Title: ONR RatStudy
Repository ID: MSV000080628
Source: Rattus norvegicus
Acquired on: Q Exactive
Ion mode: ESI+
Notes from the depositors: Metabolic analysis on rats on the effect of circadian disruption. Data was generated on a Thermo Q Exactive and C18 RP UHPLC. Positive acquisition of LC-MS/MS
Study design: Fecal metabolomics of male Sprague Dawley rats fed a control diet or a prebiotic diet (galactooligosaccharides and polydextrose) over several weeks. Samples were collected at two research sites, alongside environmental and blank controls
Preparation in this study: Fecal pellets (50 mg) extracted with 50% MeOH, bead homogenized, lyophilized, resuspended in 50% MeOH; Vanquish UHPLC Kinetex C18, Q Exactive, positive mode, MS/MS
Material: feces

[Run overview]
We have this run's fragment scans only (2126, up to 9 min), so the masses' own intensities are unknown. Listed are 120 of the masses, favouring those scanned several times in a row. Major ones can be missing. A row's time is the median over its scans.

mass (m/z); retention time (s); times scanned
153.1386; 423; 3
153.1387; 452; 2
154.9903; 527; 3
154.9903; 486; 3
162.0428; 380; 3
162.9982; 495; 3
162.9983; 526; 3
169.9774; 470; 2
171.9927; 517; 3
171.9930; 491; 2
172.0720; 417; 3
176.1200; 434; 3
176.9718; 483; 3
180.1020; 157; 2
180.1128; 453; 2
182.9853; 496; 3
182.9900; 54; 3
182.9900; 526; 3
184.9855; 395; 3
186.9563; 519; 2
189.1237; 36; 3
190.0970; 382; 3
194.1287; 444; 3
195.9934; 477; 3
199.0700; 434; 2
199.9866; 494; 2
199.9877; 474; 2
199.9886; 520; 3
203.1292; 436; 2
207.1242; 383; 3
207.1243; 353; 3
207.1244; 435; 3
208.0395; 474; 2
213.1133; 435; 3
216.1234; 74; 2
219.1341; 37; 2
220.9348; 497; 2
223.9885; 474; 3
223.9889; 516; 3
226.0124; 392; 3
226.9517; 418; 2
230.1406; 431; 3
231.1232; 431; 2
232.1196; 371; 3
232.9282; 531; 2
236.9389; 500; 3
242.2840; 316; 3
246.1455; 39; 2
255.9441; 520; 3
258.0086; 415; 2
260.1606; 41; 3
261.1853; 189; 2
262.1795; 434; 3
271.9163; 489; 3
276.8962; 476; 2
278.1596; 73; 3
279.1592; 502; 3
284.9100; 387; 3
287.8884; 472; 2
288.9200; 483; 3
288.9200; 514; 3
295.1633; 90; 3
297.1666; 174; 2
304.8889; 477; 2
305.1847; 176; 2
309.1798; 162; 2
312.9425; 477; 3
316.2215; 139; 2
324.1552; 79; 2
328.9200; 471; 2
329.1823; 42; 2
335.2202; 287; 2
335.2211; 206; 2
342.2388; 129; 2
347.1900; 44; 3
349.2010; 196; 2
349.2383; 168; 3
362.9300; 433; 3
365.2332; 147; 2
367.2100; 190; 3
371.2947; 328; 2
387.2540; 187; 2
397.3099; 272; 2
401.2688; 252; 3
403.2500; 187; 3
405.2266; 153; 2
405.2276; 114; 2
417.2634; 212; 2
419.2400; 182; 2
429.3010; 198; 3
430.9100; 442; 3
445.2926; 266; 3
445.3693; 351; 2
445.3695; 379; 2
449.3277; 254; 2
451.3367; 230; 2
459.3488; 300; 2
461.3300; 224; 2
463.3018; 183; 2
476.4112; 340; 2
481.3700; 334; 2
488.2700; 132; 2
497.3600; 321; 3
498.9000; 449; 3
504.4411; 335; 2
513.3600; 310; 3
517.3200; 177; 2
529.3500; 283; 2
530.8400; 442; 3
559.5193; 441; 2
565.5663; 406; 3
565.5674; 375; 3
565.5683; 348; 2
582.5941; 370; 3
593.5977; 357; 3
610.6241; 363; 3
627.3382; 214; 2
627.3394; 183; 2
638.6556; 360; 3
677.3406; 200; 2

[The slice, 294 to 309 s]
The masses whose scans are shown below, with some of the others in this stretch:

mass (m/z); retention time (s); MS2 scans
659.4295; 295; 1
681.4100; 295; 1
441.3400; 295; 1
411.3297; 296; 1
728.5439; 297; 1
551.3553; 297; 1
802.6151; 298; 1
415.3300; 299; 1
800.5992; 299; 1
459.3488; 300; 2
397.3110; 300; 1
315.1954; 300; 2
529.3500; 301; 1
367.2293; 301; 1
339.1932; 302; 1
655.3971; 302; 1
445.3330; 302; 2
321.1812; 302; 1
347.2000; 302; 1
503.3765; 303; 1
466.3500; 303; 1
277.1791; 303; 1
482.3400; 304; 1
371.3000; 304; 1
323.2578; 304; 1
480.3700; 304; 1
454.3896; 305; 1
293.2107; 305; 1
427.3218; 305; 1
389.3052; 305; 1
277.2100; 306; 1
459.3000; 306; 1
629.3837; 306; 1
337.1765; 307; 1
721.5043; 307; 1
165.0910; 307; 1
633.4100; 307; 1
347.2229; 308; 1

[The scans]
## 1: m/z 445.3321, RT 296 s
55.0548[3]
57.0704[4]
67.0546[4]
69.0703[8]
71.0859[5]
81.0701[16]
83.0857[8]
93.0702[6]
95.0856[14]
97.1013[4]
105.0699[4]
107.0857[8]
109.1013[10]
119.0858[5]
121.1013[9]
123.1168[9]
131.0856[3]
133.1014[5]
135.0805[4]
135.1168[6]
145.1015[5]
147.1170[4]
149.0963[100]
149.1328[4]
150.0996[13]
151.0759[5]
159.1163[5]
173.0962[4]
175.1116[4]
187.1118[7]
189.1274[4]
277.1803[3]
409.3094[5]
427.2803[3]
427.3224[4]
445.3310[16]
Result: The ion is C28H45O4+. (p = 0.99).
Peak assignments:
- 69.0703 C5H9+
- 71.0859 C5H11+
- 81.0701 C6H9+
- 83.0857 C6H11+
- 93.0702 C7H9+
- 95.0856 C7H11+
- 105.0699 C8H9+
- 107.0857 C8H11+
- 109.1013 C8H13+
- 119.0858 C9H11+
- 121.1013 C9H13+
- 123.1168 C9H15+
- 133.1014 C10H13+
- 135.0805 C9H11O+
- 135.1168 C10H15+
- 145.1015 C11H13+
- 147.1170 C11H15+
- 149.0963 C10H13O+
- 151.0759 C9H11O2+
- 159.1163 C12H15+
- 175.1116 C12H15O+
- 187.1118 C13H15O+
- 189.1274 C13H17O+
- 409.3094 C28H41O2+ loss of 2 H2O
- 427.3224 C28H43O3+ loss of H2O
- 445.3310 C28H45O4+ (precursor)

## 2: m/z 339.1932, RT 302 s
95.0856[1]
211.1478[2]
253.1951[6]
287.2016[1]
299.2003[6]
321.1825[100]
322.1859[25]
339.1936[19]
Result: Likely formula C20H28O3 ([M+Na]+, ion C20H28NaO3+). (p = 0.92).
Candidates for C20H28O3 [M+Na]+, with the chance of each:
- 47% CC(C)(O)c1ccc2c(c1)CCC1C(C)(C(=O)O)CCCC21C
- 10% CC(C)c1ccc2c(c1)C(O)CC1C(C)(C(=O)O)CCCC21C
- 43% none of these
Peak assignments:
- 253.1951 C19H25+ loss of CH3NaO3
- 321.1825 C20H26NaO2+ loss of H2O
- 339.1936 C20H28NaO3+ (precursor)

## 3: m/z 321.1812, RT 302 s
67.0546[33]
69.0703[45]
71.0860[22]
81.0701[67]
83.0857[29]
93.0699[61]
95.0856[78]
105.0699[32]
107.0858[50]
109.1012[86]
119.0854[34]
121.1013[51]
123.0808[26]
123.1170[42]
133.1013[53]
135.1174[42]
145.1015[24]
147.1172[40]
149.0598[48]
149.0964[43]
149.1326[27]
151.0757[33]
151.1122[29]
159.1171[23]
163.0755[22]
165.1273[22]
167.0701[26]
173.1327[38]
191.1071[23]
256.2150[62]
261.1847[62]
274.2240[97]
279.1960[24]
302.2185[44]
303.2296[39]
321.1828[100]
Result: Tentative composition C20H26NaO2+. Another ion of the same compound would help confirm this. (p = 0.60).
Peak assignments:
- 67.0546 C5H7+
- 69.0703 C5H9+
- 71.0860 C5H11+
- 81.0701 C6H9+
- 83.0857 C6H11+
- 93.0699 C7H9+
- 95.0856 C7H11+
- 105.0699 C8H9+
- 107.0858 C8H11+
- 109.1012 C8H13+
- 119.0854 C9H11+
- 121.1013 C9H13+
- 123.0808 C8H11O+
- 123.1170 C9H15+
- 133.1013 C10H13+
- 135.1174 C10H15+
- 145.1015 C11H13+
- 147.1172 C11H15+
- 149.0598 C9H9O2+
- 149.0964 C10H13O+
- 149.1326 C11H17+
- 151.0757 C9H11O2+
- 151.1122 C10H15O+
- 159.1171 C12H15+
- 163.0755 C10H11O2+
- 165.1273 C11H17O+
- 173.1327 C13H17+
- 191.1071 C12H15O2+
- 261.1847 C17H25O2+ loss of C3HNa
- 321.1828 C20H26NaO2+ (precursor)

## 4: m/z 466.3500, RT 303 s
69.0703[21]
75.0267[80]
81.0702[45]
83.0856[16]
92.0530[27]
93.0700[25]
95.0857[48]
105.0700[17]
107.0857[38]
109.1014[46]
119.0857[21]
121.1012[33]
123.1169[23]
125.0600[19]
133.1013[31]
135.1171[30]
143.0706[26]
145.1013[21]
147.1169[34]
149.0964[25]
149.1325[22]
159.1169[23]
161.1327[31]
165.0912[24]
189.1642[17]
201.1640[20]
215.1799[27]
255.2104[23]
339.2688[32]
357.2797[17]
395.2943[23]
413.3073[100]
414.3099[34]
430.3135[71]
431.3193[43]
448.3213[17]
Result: Likely formula C27H44O5 ([M+NH4]+, ion C27H48NO5+). This scan alone may not settle the call. (p = 0.74).
Peak assignments:
- 69.0703 C5H9+
- 81.0702 C6H9+
- 83.0856 C6H11+
- 93.0700 C7H9+
- 95.0857 C7H11+
- 105.0700 C8H9+
- 107.0857 C8H11+
- 109.1014 C8H13+
- 119.0857 C9H11+
- 121.1012 C9H13+
- 123.1169 C9H15+
- 125.0600 C7H9O2+
- 133.1013 C10H13+
- 135.1171 C10H15+
- 143.0706 C7H11O3+
- 145.1013 C11H13+
- 147.1169 C11H15+
- 149.0964 C10H13O+
- 149.1325 C11H17+
- 159.1169 C12H15+
- 161.1327 C12H17+
- 165.0912 C10H13O2+
- 189.1642 C14H21+
- 201.1640 C15H21+
- 215.1799 C16H23+
- 255.2104 C19H27+
- 339.2688 C24H35O+
- 357.2797 C24H37O2+
- 395.2943 C27H39O2+
- 413.3073 C27H41O3+ loss of 2 H2O + NH3
- 448.3213 C27H44O5+•

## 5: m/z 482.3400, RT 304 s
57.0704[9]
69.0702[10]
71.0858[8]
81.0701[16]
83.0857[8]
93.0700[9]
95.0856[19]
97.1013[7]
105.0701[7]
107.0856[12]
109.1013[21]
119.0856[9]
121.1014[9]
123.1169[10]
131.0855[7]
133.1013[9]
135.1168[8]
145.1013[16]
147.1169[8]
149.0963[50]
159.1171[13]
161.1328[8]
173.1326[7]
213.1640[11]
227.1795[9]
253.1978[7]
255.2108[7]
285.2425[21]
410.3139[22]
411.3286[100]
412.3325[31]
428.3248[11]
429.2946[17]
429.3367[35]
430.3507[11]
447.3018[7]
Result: By mass alone: 173.1326 C13H17+, 161.1328 C12H17+, 159.1171 C12H15+, 147.1169 C11H15+, 145.1013 C11H13+, 135.1168 C10H15+, 133.1013 C10H13+, 131.0855 C10H11+, 123.1169 C9H15+, 121.1014 C9H13+, 119.0856 C9H11+, 109.1013 C8H13+, 107.0856 C8H11+, 105.0701 C8H9+, 97.1013 C7H13+, 95.0856 C7H11+, 93.0700 C7H9+, 83.0857 C6H11+, 81.0701 C6H9+, 71.0858 C5H11+, 69.0702 C5H9+, 57.0704 C4H9+. Formula: undetermined. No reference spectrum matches.

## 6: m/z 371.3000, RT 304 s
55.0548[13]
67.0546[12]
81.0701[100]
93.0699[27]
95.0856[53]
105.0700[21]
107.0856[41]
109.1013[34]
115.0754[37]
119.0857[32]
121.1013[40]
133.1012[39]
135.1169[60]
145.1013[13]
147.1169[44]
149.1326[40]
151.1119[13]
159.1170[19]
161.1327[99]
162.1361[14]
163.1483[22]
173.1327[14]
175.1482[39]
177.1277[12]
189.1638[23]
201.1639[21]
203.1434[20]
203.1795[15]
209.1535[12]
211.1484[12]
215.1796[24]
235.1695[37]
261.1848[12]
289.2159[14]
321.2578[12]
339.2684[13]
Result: By mass alone: 163.1483 C12H19+, 161.1327 C12H17+, 159.1170 C12H15+, 149.1326 C11H17+, 147.1169 C11H15+, 145.1013 C11H13+, 135.1169 C10H15+, 133.1012 C10H13+, 121.1013 C9H13+, 119.0857 C9H11+, 109.1013 C8H13+, 107.0856 C8H11+, 105.0700 C8H9+, 95.0856 C7H11+, 93.0699 C7H9+, 81.0701 C6H9+, 67.0546 C5H7+, 55.0548 C4H7+. Formula: undetermined. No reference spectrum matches.

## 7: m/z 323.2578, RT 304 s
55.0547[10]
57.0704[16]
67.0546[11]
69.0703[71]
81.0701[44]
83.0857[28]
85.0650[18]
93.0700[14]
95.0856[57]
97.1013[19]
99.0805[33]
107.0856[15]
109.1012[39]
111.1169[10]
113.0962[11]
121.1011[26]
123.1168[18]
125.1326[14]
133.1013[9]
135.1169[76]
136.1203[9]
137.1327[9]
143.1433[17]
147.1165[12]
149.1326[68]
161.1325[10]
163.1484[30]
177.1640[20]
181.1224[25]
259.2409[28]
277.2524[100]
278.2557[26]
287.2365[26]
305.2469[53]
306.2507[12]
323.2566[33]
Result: Likely formula C20H34O3 ([M+H]+, ion C20H35O3+). (p = 0.87).
Candidates for C20H34O3 [M+H]+, with the chance of each:
- 13% Imbricatolic Acid, C=C1CCC2C(C)(C(=O)O)CCCC2(C)C1CCC(C)CCO
- 87% none of these
Peak assignments:
- 55.0547 C4H7+
- 57.0704 C4H9+
- 67.0546 C5H7+
- 69.0703 C5H9+
- 81.0701 C6H9+
- 83.0857 C6H11+
- 85.0650 C5H9O+
- 93.0700 C7H9+
- 95.0856 C7H11+
- 97.1013 C7H13+
- 99.0805 C6H11O+
- 107.0856 C8H11+
- 109.1012 C8H13+
- 111.1169 C8H15+
- 113.0962 C7H13O+
- 121.1011 C9H13+
- 123.1168 C9H15+
- 125.1326 C9H17+
- 133.1013 C10H13+
- 135.1169 C10H15+
- 137.1327 C10H17+
- 143.1433 C9H19O+
- 147.1165 C11H15+
- 149.1326 C11H17+
- 161.1325 C12H17+
- 163.1484 C12H19+
- 177.1640 C13H21+
- 181.1224 C11H17O2+
- 259.2409 C19H31+ loss of CH2O2 + H2O
- 277.2524 C19H33O+ loss of CH2O2
- 287.2365 C20H31O+ loss of 2 H2O
- 305.2469 C20H33O2+ loss of H2O
- 323.2566 C20H35O3+ (precursor)

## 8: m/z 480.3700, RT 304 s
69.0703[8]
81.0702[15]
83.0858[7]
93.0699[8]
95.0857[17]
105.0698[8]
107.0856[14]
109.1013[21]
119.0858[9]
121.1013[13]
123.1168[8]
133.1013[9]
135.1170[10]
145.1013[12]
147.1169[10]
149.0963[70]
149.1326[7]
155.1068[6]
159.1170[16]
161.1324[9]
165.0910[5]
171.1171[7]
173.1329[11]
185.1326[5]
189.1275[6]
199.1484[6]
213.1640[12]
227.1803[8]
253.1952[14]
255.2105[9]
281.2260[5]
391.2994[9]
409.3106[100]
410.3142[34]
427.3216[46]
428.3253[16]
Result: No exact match. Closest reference: trihydroxycholestanoic acid, CC(CCCC(C)C1CCC2C3C(O)CC4CC(O)CCC4(C)C3CC(O)C12C)C(=O)O ([M+NH4]+ 468.3684), shifted by +12.0000 (+C). 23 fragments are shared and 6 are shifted. Formula C28H46O5, [M+NH4]+. The link is tentative.
Peak assignments:
- 81.0702 C6H9+
- 93.0699 C7H9+
- 95.0857 C7H11+
- 105.0698 C8H9+
- 107.0856 C8H11+
- 109.1013 C8H13+
- 119.0858 C9H11+
- 121.1013 C9H13+
- 123.1168 C9H15+
- 133.1013 C10H13+
- 135.1170 C10H15+
- 145.1013 C11H13+
- 147.1169 C11H15+
- 159.1170 C12H15+
- 161.1324 C12H17+
- 171.1171 C13H15+
- 173.1329 C13H17+
- 185.1326 C14H17+
- 199.1484 C15H19+
- 213.1640 C16H21+
- 227.1803 C17H23+
- 253.1952 C19H25+
- 255.2105 C19H27+
- 391.2994 C28H39O+
- 409.3106 C28H41O2+
- 427.3216 C28H43O3+ loss of 2 H2O + NH3

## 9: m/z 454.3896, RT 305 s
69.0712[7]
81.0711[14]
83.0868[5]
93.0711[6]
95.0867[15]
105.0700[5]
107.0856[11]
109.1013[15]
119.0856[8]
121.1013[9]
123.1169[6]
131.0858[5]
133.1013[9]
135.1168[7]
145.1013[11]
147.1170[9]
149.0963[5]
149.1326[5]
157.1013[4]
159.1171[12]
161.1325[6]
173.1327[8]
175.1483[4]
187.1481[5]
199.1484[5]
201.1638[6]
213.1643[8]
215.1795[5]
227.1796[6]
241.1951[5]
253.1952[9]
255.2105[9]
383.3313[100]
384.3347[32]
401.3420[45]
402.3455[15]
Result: [M+NH4]+ of C27H48O4: 5beta-cholestane-3alpha,7alpha,12alpha,26-tetrol, CC(CO)CCCC(C)C1CCC2C3C(O)CC4CC(O)CCC4(C)C3CC(O)C12C, or an isomer much like it. (p = 0.93).
Candidates for C27H48O4 [M+NH4]+, with the chance of each:
- 42% 5beta-cholestane-3alpha,7alpha,12alpha,26-tetrol, CC(CO)CCCC(C)C1CCC2C3C(O)CC4CC(O)CCC4(C)C3CC(O)C12C
- 5% 5beta-Cholestane-3alpha,7alpha,12alpha,23-tetrol, CC(C)CC(O)CC(C)C1CCC2C3C(O)CC4CC(O)CCC4(C)C3CC(O)C12C
- 4% Cholestane-3,7,12,25-tetrol, CC(CCCC(C)(C)O)C1CCC2C3C(O)CC4CC(O)CCC4(C)C3CC(O)C12C
- 4% 5alpha-Cholestane-3alpha,7alpha,16alpha,26-tetrol, CC(CO)CCCC(C)C1C(O)CC2C3C(O)CC4CC(O)CCC4(C)C3CCC21C
- 3% 5beta-cholestane-3alpha,7alpha,12alpha,24-tetrol, CC(C)C(O)CCC(C)C1CCC2C3C(O)CC4CC(O)CCC4(C)C3CC(O)C12C
- 42% none of these
Peak assignments:
- 95.0867 C7H11+
- 105.0700 C8H9+
- 107.0856 C8H11+
- 109.1013 C8H13+
- 119.0856 C9H11+
- 121.1013 C9H13+
- 123.1169 C9H15+
- 131.0858 C10H11+
- 133.1013 C10H13+
- 135.1168 C10H15+
- 145.1013 C11H13+
- 147.1170 C11H15+
- 149.0963 C10H13O+
- 149.1326 C11H17+
- 157.1013 C12H13+
- 159.1171 C12H15+
- 161.1325 C12H17+
- 173.1327 C13H17+
- 175.1483 C13H19+
- 187.1481 C14H19+
- 199.1484 C15H19+
- 201.1638 C15H21+
- 213.1643 C16H21+
- 215.1795 C16H23+
- 227.1796 C17H23+
- 241.1951 C18H25+
- 383.3313 C27H43O+
- 401.3420 C27H45O2+ loss of 2 H2O + NH3

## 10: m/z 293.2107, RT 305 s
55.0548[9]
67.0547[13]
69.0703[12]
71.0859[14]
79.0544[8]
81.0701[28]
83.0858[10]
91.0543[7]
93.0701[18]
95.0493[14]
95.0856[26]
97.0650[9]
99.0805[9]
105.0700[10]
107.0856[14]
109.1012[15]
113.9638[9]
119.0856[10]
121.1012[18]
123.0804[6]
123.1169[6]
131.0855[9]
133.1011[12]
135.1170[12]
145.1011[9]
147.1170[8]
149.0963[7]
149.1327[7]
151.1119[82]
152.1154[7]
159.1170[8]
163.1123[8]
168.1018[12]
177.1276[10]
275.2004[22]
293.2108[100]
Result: The ion is C18H29O3+. (p = 1.00). Class: Fatty Acyls.
Peak assignments:
- 55.0548 C4H7+
- 67.0547 C5H7+
- 69.0703 C5H9+
- 71.0859 C5H11+
- 79.0544 C6H7+
- 81.0701 C6H9+
- 83.0858 C6H11+
- 91.0543 C7H7+
- 93.0701 C7H9+
- 95.0493 C6H7O+
- 95.0856 C7H11+
- 97.0650 C6H9O+
- 99.0805 C6H11O+
- 105.0700 C8H9+
- 107.0856 C8H11+
- 109.1012 C8H13+
- 119.0856 C9H11+
- 121.1012 C9H13+
- 123.0804 C8H11O+
- 123.1169 C9H15+
- 131.0855 C10H11+
- 133.1011 C10H13+
- 135.1170 C10H15+
- 145.1011 C11H13+
- 147.1170 C11H15+
- 149.0963 C10H13O+
- 149.1327 C11H17+
- 151.1119 C10H15O+
- 159.1170 C12H15+
- 163.1123 C11H15O+
- 177.1276 C12H17O+
- 275.2004 C18H27O2+ loss of H2O
- 293.2108 C18H29O3+ (precursor)

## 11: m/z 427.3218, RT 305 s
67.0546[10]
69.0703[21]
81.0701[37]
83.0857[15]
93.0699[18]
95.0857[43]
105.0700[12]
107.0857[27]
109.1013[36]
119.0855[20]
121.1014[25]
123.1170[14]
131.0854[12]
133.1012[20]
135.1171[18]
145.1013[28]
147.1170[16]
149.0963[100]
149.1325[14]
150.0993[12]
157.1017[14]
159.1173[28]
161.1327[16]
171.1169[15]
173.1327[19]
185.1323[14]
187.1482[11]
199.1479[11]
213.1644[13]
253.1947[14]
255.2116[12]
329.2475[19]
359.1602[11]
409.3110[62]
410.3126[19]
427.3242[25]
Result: Comes out with scan 8, and together they fit one molecule, C28H46O5, as [M+NH4]+ there and [M+H-2H2O]+ here. The ion is then C28H43O3+.
Peak assignments:
- 69.0703 C5H9+
- 81.0701 C6H9+
- 93.0699 C7H9+
- 95.0857 C7H11+
- 105.0700 C8H9+
- 107.0857 C8H11+
- 109.1013 C8H13+
- 119.0855 C9H11+
- 121.1014 C9H13+
- 123.1170 C9H15+
- 131.0854 C10H11+
- 133.1012 C10H13+
- 135.1171 C10H15+
- 145.1013 C11H13+
- 147.1170 C11H15+
- 149.1325 C11H17+
- 157.1017 C12H13+
- 159.1173 C12H15+
- 161.1327 C12H17+
- 171.1169 C13H15+
- 173.1327 C13H17+
- 185.1323 C14H17+
- 187.1482 C14H19+
- 199.1479 C15H19+
- 213.1644 C16H21+
- 253.1947 C19H25+
- 255.2116 C19H27+
- 409.3110 C28H41O2+ loss of H2O
- 427.3242 C28H43O3+ (precursor)

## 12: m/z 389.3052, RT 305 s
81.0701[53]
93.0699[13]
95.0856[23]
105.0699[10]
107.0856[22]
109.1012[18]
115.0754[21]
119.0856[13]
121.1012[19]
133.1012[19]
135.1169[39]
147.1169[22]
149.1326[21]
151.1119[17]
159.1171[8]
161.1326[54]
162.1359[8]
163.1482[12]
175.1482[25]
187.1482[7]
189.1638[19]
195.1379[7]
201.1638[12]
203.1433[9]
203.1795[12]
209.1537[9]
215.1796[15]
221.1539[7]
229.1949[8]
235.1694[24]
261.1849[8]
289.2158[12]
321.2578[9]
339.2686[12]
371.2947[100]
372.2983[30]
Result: The ion is C25H41O3+. (p = 1.00).
Candidates for C25H42O4 [M+H-H2O]+, with the chance of each:
- 23% Methyl Deoxycholate, COC(=O)CCC(C)C1CCC2C3CCC4CC(O)CCC4(C)C3CC(O)C12C
- 3% COC1CCC2(C)C(CCC3C2CC(O)C2(C)C(C(C)CCC(=O)O)CCC32)C1
- 74% none of these
Peak assignments:
- 81.0701 C6H9+
- 93.0699 C7H9+
- 95.0856 C7H11+
- 105.0699 C8H9+
- 107.0856 C8H11+
- 109.1012 C8H13+
- 115.0754 C6H11O2+
- 119.0856 C9H11+
- 121.1012 C9H13+
- 133.1012 C10H13+
- 135.1169 C10H15+
- 147.1169 C11H15+
- 149.1326 C11H17+
- 151.1119 C10H15O+
- 159.1171 C12H15+
- 161.1326 C12H17+
- 163.1482 C12H19+
- 175.1482 C13H19+
- 187.1482 C14H19+
- 189.1638 C14H21+
- 195.1379 C12H19O2+
- 201.1638 C15H21+
- 203.1433 C14H19O+
- 203.1795 C15H23+
- 209.1537 C13H21O2+
- 215.1796 C16H23+
- 221.1539 C14H21O2+
- 229.1949 C17H25+
- 235.1694 C15H23O2+
- 261.1849 C17H25O2+
- 289.2158 C19H29O2+
- 321.2578 C24H33+
- 339.2686 C24H35O+
- 371.2947 C25H39O2+ loss of H2O

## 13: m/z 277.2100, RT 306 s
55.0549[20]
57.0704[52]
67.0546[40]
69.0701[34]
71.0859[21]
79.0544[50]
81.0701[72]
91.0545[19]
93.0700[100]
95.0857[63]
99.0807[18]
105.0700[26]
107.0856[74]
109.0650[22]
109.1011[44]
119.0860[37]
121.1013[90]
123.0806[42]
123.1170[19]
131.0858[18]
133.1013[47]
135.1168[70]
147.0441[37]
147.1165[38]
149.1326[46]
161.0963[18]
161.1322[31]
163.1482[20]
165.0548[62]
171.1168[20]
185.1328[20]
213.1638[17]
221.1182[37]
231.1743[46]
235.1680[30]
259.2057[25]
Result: By mass alone: 71.0859 C5H11+, 69.0701 C5H9+, 67.0546 C5H7+, 57.0704 C4H9+, 55.0549 C4H7+. Formula: undetermined. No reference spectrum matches.

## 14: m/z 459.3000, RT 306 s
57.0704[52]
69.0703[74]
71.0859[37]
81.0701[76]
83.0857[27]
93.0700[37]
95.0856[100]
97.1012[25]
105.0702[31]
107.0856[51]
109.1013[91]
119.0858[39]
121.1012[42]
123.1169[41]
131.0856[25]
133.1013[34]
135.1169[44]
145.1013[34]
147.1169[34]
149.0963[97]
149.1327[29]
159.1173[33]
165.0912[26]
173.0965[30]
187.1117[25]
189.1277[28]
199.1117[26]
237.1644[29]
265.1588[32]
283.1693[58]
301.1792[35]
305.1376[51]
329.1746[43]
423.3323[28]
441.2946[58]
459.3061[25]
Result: By mass alone: 159.1173 C12H15+, 149.1327 C11H17+, 147.1169 C11H15+, 145.1013 C11H13+, 135.1169 C10H15+, 133.1013 C10H13+, 131.0856 C10H11+, 123.1169 C9H15+, 121.1012 C9H13+, 119.0858 C9H11+, 109.1013 C8H13+, 107.0856 C8H11+, 105.0702 C8H9+, 97.1012 C7H13+, 95.0856 C7H11+, 93.0700 C7H9+, 83.0857 C6H11+, 81.0701 C6H9+, 71.0859 C5H11+, 69.0703 C5H9+, 57.0704 C4H9+. Formula: undetermined. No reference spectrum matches.

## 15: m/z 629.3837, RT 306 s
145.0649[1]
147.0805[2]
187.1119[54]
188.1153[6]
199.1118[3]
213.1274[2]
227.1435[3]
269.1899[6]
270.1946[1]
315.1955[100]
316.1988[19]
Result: The ion is C40H53O6+. (p = 0.96). Class: Prenol lipids.
Peak assignments:
- 187.1119 C13H15O+
- 269.1899 C19H25O+
- 315.1955 C20H27O3+

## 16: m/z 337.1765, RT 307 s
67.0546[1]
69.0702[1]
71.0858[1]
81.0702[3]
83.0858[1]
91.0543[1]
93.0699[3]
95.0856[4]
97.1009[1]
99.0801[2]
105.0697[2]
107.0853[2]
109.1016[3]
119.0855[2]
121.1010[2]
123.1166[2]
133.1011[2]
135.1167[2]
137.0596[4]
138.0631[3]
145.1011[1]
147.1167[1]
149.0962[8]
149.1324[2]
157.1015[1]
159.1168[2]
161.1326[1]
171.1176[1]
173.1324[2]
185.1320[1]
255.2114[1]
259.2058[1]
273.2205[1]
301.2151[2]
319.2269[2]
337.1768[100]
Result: Tentatively 4-Oxoretinoic acid, CC(C=CC1=C(C)C(=O)CCC1(C)C)=CC=CC(C)=CC(=O)O or a related isomer (C20H26O3, [M+Na]+). This scan alone may not settle the call. (p = 0.51).
Candidates for C20H26O3 [M+Na]+, with the chance of each:
- 28% 4-Oxoretinoic acid, CC(C=CC1=C(C)C(=O)CCC1(C)C)=CC=CC(C)=CC(=O)O
- 4% CC(C)C1=C2C3CC=C(C=O)CC(=O)C3(C)CCC2(C=O)CC1
- 4% Momilactone A, C=CC1(C)CCC2C(=CC3OC(=O)C4(C)C(=O)CCC2(C)C34)C1
- 3% DACP analog of retinoic acid, CC(=O)C1=C(C=CC(C)=CC=CC(C)=CC(=O)O)C(C)(C)CC1
- 61% none of these
Peak assignments:
- 67.0546 C5H7+
- 69.0702 C5H9+
- 71.0858 C5H11+
- 81.0702 C6H9+
- 83.0858 C6H11+
- 91.0543 C7H7+
- 93.0699 C7H9+
- 95.0856 C7H11+
- 97.1009 C7H13+
- 99.0801 C6H11O+
- 105.0697 C8H9+
- 107.0853 C8H11+
- 109.1016 C8H13+
- 119.0855 C9H11+
- 121.1010 C9H13+
- 123.1166 C9H15+
- 133.1011 C10H13+
- 135.1167 C10H15+
- 137.0596 C8H9O2+
- 145.1011 C11H13+
- 147.1167 C11H15+
- 149.0962 C10H13O+
- 149.1324 C11H17+
- 157.1015 C12H13+
- 159.1168 C12H15+
- 161.1326 C12H17+
- 171.1176 C13H15+
- 173.1324 C13H17+
- 185.1320 C14H17+
- 337.1768 C20H26NaO3+ (precursor)

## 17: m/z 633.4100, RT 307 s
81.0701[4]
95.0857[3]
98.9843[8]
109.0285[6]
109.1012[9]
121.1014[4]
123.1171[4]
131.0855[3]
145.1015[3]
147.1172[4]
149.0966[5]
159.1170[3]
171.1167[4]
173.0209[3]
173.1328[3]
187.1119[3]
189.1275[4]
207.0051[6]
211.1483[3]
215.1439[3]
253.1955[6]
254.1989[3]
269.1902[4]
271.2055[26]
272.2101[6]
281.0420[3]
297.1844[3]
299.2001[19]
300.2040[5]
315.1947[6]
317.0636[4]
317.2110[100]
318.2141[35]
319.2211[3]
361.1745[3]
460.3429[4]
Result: The ion is C40H57O6+. (p = 0.98).
Peak assignments:
- 81.0701 C6H9+
- 109.0285 C6H5O2+
- 109.1012 C8H13+
- 123.1171 C9H15+
- 149.0966 C10H13O+
- 253.1955 C19H25+
- 271.2055 C19H27O+
- 299.2001 C20H27O2+
- 315.1947 C20H27O3+
- 317.2110 C20H29O3+

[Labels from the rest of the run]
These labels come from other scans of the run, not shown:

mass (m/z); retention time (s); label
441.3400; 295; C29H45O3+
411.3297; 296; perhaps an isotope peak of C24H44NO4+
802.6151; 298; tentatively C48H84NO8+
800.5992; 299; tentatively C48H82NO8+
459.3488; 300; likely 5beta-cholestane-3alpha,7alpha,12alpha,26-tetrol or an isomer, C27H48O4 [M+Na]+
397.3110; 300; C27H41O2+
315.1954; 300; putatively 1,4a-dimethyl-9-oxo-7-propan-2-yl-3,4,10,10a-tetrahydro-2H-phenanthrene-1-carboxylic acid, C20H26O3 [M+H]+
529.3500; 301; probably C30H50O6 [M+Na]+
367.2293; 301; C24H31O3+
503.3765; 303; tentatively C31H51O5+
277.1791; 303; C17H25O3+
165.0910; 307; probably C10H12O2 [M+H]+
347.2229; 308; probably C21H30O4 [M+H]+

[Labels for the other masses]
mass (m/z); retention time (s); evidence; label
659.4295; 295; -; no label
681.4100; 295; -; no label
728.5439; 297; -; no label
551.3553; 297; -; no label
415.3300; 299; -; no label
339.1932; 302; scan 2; probably C20H28O3 [M+Na]+
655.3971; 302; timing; probably [2M+Na]+ of the molecule that gives 339.1932 (C20H28O3)
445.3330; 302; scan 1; C28H45O4+
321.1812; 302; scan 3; tentatively C20H26NaO2+
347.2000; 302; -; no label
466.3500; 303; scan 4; probably C27H44O5 [M+NH4]+
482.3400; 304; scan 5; no label
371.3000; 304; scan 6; no label
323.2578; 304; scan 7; probably C20H34O3 [M+H]+
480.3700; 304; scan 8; probably C28H46O5 [M+NH4]+
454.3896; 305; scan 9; 5beta-cholestane-3alpha,7alpha,12alpha,26-tetrol or an isomer, C27H48O4 [M+NH4]+
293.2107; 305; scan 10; C18H29O3+
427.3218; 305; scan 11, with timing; probably [M+H-2H2O]+ of the molecule that gives 480.3700 (C28H46O5)
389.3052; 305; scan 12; C25H41O3+
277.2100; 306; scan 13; no label
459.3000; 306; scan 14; no label
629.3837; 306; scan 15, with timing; probably [2M+H]+ of the molecule that gives 337.1765 (tentatively 4-Oxoretinoic acid or an isomer)
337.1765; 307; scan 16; tentatively 4-Oxoretinoic acid or an isomer, C20H26O3 [M+Na]+
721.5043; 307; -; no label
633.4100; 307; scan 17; C40H57O6+

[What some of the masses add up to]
- At 302 s, 2 masses probably come from one molecule, C20H28O3: 339.1932 [M+Na]+ and 655.3971 [2M+Na]+.
- At 304 s, 2 masses probably come from one molecule, C28H46O5: 480.3700 [M+NH4]+ and 427.3218 [M+H-2H2O]+.
- At 307 s, 2 masses probably come from one molecule, tentatively 4-Oxoretinoic acid or an isomer (C20H26O3): 337.1765 [M+Na]+ and 629.3837 [2M+H]+.